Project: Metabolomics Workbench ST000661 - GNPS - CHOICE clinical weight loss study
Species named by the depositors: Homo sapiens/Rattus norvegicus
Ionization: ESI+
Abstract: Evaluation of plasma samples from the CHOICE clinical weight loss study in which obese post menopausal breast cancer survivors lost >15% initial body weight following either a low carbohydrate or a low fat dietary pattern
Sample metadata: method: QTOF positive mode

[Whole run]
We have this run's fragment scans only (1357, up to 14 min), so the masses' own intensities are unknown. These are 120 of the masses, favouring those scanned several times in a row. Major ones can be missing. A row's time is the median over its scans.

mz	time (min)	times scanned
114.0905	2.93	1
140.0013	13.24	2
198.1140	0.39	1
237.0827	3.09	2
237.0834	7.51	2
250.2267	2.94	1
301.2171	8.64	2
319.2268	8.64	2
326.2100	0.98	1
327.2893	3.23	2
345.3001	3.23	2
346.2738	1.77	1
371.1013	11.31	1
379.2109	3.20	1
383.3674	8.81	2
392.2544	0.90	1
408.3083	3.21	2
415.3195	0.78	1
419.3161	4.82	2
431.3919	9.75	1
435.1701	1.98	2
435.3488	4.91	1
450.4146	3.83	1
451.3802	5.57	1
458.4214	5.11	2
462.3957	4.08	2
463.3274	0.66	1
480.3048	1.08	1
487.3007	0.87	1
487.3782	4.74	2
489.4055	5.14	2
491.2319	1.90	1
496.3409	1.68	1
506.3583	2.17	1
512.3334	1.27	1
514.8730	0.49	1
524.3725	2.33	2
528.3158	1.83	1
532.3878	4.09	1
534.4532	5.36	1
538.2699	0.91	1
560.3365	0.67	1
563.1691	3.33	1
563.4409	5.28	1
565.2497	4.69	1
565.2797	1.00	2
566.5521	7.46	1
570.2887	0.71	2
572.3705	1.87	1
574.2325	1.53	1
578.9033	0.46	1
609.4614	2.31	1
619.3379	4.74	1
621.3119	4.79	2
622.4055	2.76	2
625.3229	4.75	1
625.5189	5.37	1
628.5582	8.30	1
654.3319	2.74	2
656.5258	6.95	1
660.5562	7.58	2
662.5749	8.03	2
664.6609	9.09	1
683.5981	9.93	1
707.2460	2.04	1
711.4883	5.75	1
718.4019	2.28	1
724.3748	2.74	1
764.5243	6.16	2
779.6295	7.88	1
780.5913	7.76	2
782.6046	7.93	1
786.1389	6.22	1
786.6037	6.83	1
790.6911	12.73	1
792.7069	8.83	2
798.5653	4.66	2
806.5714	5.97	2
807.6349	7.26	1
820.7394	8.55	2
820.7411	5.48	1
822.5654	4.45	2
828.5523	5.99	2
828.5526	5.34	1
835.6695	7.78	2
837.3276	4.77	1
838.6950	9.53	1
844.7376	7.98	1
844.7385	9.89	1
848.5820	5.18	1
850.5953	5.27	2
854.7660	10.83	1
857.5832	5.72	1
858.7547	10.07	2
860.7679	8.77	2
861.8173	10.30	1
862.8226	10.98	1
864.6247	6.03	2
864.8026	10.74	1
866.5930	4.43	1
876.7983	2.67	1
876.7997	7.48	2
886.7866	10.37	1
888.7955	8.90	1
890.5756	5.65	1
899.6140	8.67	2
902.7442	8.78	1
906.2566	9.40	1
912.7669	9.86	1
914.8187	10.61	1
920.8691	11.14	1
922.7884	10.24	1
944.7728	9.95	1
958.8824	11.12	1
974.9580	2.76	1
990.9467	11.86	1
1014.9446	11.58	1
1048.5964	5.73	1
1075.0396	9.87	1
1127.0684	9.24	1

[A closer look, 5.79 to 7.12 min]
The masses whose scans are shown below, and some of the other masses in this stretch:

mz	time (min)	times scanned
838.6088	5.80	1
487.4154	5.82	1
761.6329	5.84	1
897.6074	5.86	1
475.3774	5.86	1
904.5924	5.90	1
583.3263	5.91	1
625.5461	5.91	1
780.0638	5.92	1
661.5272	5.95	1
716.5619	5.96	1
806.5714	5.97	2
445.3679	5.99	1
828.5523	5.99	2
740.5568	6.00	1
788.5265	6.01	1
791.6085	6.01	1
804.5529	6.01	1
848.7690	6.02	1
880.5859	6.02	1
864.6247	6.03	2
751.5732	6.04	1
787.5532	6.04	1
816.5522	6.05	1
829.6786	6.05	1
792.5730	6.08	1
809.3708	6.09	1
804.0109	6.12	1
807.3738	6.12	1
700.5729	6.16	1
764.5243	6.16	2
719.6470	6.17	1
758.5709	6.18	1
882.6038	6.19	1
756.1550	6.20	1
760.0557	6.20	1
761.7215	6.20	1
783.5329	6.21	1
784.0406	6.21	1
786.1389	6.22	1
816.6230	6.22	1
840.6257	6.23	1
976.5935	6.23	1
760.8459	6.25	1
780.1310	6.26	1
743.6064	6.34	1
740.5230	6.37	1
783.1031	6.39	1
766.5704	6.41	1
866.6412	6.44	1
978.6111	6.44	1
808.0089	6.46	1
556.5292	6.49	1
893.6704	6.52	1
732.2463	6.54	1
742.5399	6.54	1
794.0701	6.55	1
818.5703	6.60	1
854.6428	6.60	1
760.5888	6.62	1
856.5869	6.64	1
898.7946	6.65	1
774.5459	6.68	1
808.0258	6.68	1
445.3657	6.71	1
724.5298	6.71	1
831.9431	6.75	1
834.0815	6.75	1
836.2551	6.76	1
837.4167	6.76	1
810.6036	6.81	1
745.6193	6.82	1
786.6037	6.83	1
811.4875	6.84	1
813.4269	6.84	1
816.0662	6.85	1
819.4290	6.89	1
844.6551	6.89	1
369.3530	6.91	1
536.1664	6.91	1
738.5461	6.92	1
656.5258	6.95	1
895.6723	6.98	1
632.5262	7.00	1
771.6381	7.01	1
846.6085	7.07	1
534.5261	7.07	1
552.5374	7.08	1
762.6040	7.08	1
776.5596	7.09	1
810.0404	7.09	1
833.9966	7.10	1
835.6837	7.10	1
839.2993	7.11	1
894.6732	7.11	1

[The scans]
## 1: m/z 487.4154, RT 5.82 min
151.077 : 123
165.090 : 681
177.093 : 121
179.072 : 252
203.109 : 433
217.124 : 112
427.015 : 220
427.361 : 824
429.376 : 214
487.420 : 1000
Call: Tentative composition C32H55O3+. Confidence 0.80.
Possible structures for C32H54O3 [M+H]+ (probability):
- 21% C=CCOCc1c(O)c(C)c(C)c2c1CCC(C)(CCCC(C)CCCC(C)CCCC(C)C)O2
- 19% Cc1c(C)c2c(c(C)c1OCC1CO1)CCC(C)(CCCC(C)CCCC(C)CCCC(C)C)O2
- 8% Cc1c(C)c2c(c(C)c1O)CC(CC1CO1)C(C)(CCCC(C)CCCC(C)CCCC(C)C)O2
- 6% Cc1c(C)c2c(c(C)c1O)CC(OC1CC1)C(C)(CCCC(C)CCCC(C)CCCC(C)C)O2
- 46% none of these

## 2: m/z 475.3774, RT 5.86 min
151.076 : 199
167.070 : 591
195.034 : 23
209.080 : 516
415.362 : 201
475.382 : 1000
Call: Tentative composition C30H51O4+. Confidence 0.66.
Possible structures for C30H50O4 [M+H]+ (probability):
- 23% Cc1c(C)c2c(c(CC(=O)O)c1O)CCC(C)(CCCC(C)CCCC(C)CCCC(C)C)O2
- 9% CCCCCCCCCCCCCCCCC1(C)CCc2c(CC(=O)O)c(O)c(C)c(C)c2O1
- 8% Cc1cc2c(c(C)c1OCC(=O)O)CCC(C)(CCCC(C)CCCC(C)CCCC(C)C)O2
- 7% Cc1cc(OCC(=O)O)c(C)c2c1OC(C)(CCCC(C)CCCC(C)CCCC(C)C)CC2
- 53% none of these

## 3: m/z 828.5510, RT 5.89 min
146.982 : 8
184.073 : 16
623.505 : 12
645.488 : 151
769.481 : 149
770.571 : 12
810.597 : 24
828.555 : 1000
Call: Likely formula C46H80NO8P ([M+Na]+, ion C46H80NNaO8P+). Confidence 0.92. Likely class: Glycerophospholipids.

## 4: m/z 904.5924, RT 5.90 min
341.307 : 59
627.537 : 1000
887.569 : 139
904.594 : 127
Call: Likely formula C47H83O13P ([M+NH4]+, ion C47H87NO13P+). Confidence 0.99. Likely class: Glycerophospholipids.

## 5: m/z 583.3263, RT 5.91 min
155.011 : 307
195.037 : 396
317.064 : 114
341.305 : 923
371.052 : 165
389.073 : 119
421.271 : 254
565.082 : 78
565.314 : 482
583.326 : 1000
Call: Probably LPI 18:0, C27H53O12P, as [M+H-H2O]+. Confidence 0.83.

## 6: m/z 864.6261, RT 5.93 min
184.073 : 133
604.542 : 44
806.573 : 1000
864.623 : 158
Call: Tentative composition C46H88NO13+. The selected precursor is its M+2 isotope peak. Confidence 0.57.

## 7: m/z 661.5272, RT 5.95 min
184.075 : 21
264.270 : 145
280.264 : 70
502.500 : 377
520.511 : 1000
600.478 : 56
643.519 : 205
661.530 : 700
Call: Probably PE-Cer 34:1;O2, C36H73N2O6P, as [M+H]+. Confidence 0.73.

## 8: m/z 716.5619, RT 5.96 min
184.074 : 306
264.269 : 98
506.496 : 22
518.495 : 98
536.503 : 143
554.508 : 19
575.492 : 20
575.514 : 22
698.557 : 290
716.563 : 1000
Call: Level 3: PC O-32:2 | C40H78NO7P | [M+H]+.

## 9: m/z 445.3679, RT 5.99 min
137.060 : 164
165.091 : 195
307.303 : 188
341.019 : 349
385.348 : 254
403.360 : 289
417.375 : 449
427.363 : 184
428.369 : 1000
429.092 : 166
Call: Tentative composition C29H49O3+. Confidence 0.89.
Possible structures for C29H48O3 [M+H]+ (probability):
- 8% Cc1c(C)c2c(c(C)c1O)CC(=O)C(C)(CCCC(C)CCCC(C)CCCC(C)C)O2
- 8% CC(=CCC1=C(C)C(=O)C2(C)OC2(C)C1=O)CCCC(C)CCCC(C)CCCC(C)C
- 4% CC(=O)Oc1cc(C)c2c(c1)CCC(C)(CCCC(C)CCCC(C)CCCC(C)C)O2
- 3% Cc1c(C)c2c(c(C=O)c1O)CCC(C)(CCCC(C)CCCC(C)CCCC(C)C)O2
- 77% none of these

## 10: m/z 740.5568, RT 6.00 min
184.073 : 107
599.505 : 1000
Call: Ion formula C42H79NO7P+; adduct and structure open. Confidence 0.91.

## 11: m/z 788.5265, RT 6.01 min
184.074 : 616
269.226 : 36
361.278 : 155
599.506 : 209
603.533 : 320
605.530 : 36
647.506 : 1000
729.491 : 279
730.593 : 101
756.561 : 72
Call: Ion formula C45H75NO8P+; adduct and structure open. Confidence 0.90. Likely class: Glycerophospholipids.

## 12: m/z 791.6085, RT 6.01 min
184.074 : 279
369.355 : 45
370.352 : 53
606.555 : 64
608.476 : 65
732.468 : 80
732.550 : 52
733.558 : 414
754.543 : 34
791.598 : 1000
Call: Tentative composition C46H84N2O6P+. Confidence 0.67.

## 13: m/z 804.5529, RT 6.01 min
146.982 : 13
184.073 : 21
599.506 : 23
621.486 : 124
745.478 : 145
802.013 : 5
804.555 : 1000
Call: Likely formula C44H80NO8P ([M+Na]+, ion C44H80NNaO8P+). Confidence 0.92. Likely class: Glycerophospholipids.

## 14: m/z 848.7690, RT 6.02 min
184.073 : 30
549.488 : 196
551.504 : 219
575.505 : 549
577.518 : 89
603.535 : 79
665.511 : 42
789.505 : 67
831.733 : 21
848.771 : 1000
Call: [M+NH4]+ of TG 50:2, C53H98O6 (rule-based lipid annotation).

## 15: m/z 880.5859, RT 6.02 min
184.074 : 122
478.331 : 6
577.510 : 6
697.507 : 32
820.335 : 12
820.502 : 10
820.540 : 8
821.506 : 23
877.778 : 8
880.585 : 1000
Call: Tentative composition C50H84NNaO8P+. Another ion of the same compound would help confirm this. Confidence 0.53.

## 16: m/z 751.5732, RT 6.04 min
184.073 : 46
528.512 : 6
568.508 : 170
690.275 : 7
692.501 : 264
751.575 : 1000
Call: [M+Na]+ of SM 36:2;O2, C41H81N2O6P. Confidence 0.97.

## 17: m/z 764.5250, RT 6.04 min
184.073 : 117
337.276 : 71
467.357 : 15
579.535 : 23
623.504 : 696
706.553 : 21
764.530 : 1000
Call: Ion formula C43H75NO8P+; adduct and structure open.

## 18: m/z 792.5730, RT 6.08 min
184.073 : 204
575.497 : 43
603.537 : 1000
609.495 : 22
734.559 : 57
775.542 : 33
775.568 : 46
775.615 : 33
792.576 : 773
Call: Tentative composition C42H83NO10P+. Confidence 0.75. Likely class: Glycerophospholipids.

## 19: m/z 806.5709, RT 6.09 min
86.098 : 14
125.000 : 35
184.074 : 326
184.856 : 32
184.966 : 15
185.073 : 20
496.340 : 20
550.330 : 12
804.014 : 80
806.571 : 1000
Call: Appears at about the same time as scan 3, and together they fit one molecule, C46H80NO8P, as [M+Na]+ there and [M+H]+ here. Level 3: PC 38:6 | C46H80NO8P | [M+H]+.

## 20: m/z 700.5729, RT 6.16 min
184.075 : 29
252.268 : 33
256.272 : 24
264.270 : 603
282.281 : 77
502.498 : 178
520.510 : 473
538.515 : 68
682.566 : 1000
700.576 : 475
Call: Lipid: HexCer 18:1;O2/16:0 (C40H77NO8, [M+H]+).

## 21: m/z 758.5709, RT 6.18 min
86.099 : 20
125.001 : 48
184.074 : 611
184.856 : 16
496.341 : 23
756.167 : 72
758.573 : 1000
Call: Fragments are those of a phosphatidylcholine. Mass fits PC 34:2, C42H80NO8P, as [M+H]+.

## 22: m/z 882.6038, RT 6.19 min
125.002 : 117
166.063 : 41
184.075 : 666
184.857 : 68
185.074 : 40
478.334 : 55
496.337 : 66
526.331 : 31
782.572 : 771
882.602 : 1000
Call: Fragments are those of a phosphatidylcholine. Mass fits PC 44:10, C52H84NO8P, as [M+H]+.

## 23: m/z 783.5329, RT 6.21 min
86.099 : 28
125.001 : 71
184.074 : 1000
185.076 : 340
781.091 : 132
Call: Probably PC 34:6;O, C42H72NO9P, as [M+NH4]+. Confidence 0.73.

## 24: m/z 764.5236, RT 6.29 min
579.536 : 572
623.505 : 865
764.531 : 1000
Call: Level 3: PE 38:6 | C43H74NO8P | [M+H]+.

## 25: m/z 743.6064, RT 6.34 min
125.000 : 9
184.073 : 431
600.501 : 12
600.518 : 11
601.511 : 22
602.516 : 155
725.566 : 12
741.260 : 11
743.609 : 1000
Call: SM 37:2;O2, C42H83N2O6P, [M+H]+; sphingomyelin by its class-specific fragments.

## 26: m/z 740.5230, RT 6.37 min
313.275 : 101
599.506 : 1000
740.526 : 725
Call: Ion formula C41H75NO8P+; adduct and structure open. Confidence 0.94. Likely class: Glycerophospholipids.

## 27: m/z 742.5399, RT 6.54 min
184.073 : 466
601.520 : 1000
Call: Ion formula C41H77NO8P+; adduct and structure open. Confidence 0.98. Likely class: Glycerophospholipids.

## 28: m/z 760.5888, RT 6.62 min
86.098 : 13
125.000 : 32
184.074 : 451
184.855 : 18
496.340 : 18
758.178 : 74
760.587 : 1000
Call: PC 34:1, C42H82NO8P, [M+H]+; phosphatidylcholine by its class-specific fragments. Sum composition; the individual chains are not resolved.

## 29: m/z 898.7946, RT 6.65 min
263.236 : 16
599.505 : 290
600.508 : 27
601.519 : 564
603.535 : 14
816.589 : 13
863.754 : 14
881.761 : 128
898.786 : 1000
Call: Likely formula C57H100O6 ([M+NH4]+, ion C57H104NO6+). Confidence 0.98. Likely class: Glycerolipids.

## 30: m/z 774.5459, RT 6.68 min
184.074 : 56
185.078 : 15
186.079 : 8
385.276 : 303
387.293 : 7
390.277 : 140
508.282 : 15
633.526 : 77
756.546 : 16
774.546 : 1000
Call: Ion formula C45H77NO7P+; adduct and structure open. Confidence 1.00. Likely class: Glycerophospholipids.

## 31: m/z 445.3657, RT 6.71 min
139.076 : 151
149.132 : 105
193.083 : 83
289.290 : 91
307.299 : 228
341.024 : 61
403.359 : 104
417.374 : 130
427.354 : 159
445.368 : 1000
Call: Ion formula C29H49O3+; adduct and structure open. Confidence 0.98.

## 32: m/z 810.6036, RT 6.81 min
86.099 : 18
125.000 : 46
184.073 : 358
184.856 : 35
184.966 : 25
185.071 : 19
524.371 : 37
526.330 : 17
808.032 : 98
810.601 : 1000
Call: PC 38:4, C46H84NO8P, [M+H]+; phosphatidylcholine by its class-specific fragments.

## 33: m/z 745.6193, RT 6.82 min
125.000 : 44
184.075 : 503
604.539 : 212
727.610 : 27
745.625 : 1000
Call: Likely formula C42H85N2O6P ([M+H]+, ion C42H86N2O6P+). Confidence 0.98.

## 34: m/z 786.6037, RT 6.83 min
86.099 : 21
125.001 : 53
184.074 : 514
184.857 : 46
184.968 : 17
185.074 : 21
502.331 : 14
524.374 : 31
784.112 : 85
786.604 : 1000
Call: Level 3: PC 36:2 | C44H84NO8P | [M+H]+.

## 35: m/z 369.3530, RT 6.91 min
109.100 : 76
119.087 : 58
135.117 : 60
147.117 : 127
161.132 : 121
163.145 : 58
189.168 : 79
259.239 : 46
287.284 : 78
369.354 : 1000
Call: Ion formula C27H45+; adduct and structure open. Confidence 0.99. Likely class: Steroids and steroid derivatives.

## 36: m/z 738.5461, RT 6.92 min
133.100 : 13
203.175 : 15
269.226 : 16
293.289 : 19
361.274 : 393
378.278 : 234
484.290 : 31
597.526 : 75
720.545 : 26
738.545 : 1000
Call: Likely formula C42H76NO7P ([M+H]+, ion C42H77NO7P+). Confidence 0.98. Likely class: Glycerophospholipids.

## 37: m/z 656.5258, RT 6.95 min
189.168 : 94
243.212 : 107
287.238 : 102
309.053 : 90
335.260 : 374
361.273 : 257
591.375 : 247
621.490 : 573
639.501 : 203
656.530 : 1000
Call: Lipid: DG 18:3_20:4 (C41H66O5, [M+NH4]+). Double-bond positions are not determined.

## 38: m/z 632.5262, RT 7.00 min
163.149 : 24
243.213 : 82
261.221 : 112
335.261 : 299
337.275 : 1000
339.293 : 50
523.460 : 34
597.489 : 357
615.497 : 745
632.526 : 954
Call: The fragments point to diacylglycerol: DG 18:2_18:3, C39H66O5, [M+NH4]+.

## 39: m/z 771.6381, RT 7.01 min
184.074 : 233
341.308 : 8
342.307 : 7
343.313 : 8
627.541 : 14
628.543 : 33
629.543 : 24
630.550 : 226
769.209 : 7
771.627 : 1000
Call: Level 3: SM 39:2;O2 | C44H87N2O6P | [M+H]+.

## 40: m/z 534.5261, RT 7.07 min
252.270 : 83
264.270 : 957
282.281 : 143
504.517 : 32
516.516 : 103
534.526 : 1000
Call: Ion formula C35H68NO2+; adduct and structure open. Confidence 1.00. Likely class: Sphingolipids.

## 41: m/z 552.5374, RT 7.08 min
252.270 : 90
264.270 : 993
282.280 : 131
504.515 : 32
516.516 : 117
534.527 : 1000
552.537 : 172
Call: Level 3: Cer 18:1;O2/17:0 | C35H69NO3 | [M+H]+.

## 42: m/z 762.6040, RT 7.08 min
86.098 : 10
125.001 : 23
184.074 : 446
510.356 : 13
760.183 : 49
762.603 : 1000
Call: PC 34:0, C42H84NO8P, [M+H]+; phosphatidylcholine by its class-specific fragments.

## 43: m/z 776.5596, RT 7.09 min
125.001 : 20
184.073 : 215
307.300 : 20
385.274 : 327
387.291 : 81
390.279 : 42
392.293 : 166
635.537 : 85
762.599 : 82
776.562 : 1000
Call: Ion formula C45H79NO7P+; adduct and structure open. Confidence 0.99. Likely class: Glycerophospholipids.

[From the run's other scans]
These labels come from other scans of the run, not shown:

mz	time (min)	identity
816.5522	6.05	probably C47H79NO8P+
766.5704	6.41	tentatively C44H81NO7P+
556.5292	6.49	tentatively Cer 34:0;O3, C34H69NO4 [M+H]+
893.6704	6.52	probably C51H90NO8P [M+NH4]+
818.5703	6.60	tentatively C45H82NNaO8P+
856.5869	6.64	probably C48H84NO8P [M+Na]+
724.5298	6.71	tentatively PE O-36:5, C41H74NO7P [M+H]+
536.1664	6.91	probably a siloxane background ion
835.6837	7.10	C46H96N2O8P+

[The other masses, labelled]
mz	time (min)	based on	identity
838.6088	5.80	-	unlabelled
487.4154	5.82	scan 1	tentatively C32H55O3+
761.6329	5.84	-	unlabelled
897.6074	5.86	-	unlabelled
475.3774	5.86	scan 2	tentatively C30H51O4+
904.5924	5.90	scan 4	probably C47H83O13P [M+NH4]+
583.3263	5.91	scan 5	likely LPI 18:0, C27H53O12P [M+H-H2O]+
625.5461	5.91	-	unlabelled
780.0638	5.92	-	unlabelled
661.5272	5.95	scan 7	likely PE-Cer 34:1;O2, C36H73N2O6P [M+H]+
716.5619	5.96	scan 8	PC O-32:2, C40H78NO7P [M+H]+
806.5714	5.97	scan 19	PC 38:6, C46H80NO8P [M+H]+
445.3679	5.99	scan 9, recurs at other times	tentatively C29H49O3+ (perhaps background, or a peak's tail)
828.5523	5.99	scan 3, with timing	probably [M+Na]+ of the molecule that gives 806.5714 (PC 38:6)
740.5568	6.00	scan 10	C42H79NO7P+
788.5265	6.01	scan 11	C45H75NO8P+
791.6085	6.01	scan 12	tentatively C46H84N2O6P+
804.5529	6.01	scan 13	probably C44H80NO8P [M+Na]+
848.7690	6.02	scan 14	TG 50:2, C53H98O6 [M+NH4]+
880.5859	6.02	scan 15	tentatively C50H84NNaO8P+
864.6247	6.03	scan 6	perhaps an isotope peak of C46H88NO13+
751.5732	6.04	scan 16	SM 36:2;O2, C41H81N2O6P [M+Na]+
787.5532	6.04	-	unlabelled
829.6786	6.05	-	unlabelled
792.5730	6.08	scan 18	tentatively C42H83NO10P+
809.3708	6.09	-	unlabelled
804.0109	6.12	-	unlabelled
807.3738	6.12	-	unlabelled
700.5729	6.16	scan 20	HexCer 18:1;O2/16:0, C40H77NO8 [M+H]+
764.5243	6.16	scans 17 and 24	PE 38:6, C43H74NO8P [M+H]+
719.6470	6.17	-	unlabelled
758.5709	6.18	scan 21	PC 34:2, C42H80NO8P [M+H]+
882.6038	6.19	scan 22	PC 44:10, C52H84NO8P [M+H]+
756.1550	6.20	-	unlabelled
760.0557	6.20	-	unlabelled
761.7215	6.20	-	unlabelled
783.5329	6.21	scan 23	likely PC 34:6;O, C42H72NO9P [M+NH4]+
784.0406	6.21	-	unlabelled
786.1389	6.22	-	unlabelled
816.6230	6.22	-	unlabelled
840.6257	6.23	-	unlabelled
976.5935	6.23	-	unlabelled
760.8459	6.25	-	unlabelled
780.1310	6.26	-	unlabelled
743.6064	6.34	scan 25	SM 37:2;O2, C42H83N2O6P [M+H]+
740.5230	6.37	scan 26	C41H75NO8P+
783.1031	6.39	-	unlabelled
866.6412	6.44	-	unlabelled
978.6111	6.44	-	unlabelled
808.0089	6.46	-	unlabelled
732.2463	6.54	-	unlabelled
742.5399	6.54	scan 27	C41H77NO8P+
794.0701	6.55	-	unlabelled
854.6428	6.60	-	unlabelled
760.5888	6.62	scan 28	PC 34:1, C42H82NO8P [M+H]+
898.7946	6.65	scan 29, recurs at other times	probably C57H100O6 [M+NH4]+ (perhaps background, or a peak's tail)
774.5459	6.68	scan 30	C45H77NO7P+
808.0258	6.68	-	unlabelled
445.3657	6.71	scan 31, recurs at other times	C29H49O3+ (perhaps background, or a peak's tail)
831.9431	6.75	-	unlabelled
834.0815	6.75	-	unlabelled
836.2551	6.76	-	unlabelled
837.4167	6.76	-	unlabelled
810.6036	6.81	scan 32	PC 38:4, C46H84NO8P [M+H]+
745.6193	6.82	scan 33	probably C42H85N2O6P [M+H]+
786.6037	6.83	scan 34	PC 36:2, C44H84NO8P [M+H]+
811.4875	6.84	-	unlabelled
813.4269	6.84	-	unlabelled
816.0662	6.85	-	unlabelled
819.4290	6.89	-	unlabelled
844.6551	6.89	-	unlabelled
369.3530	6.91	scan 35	C27H45+
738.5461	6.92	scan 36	probably C42H76NO7P [M+H]+
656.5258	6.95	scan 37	DG 18:3_20:4, C41H66O5 [M+NH4]+
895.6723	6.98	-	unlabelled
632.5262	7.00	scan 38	DG 18:2_18:3, C39H66O5 [M+NH4]+
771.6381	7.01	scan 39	SM 39:2;O2, C44H87N2O6P [M+H]+
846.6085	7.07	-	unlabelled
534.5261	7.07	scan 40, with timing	probably [M+H-H2O]+ of the molecule that gives 552.5374 (Cer 18:1;O2/17:0)
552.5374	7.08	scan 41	Cer 18:1;O2/17:0, C35H69NO3 [M+H]+
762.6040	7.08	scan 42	PC 34:0, C42H84NO8P [M+H]+
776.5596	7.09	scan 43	C45H79NO7P+
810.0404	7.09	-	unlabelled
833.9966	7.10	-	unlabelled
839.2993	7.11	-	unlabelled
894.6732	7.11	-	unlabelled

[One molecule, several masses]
- At 5.97 min, 2 masses probably come from one molecule, PC 38:6 (C46H80NO8P): 806.5714 [M+H]+ and 828.5523 [M+Na]+.
- At 7.08 min, 2 masses probably come from one molecule, Cer 18:1;O2/17:0 (C35H69NO3): 552.5374 [M+H]+ and 534.5261 [M+H-H2O]+.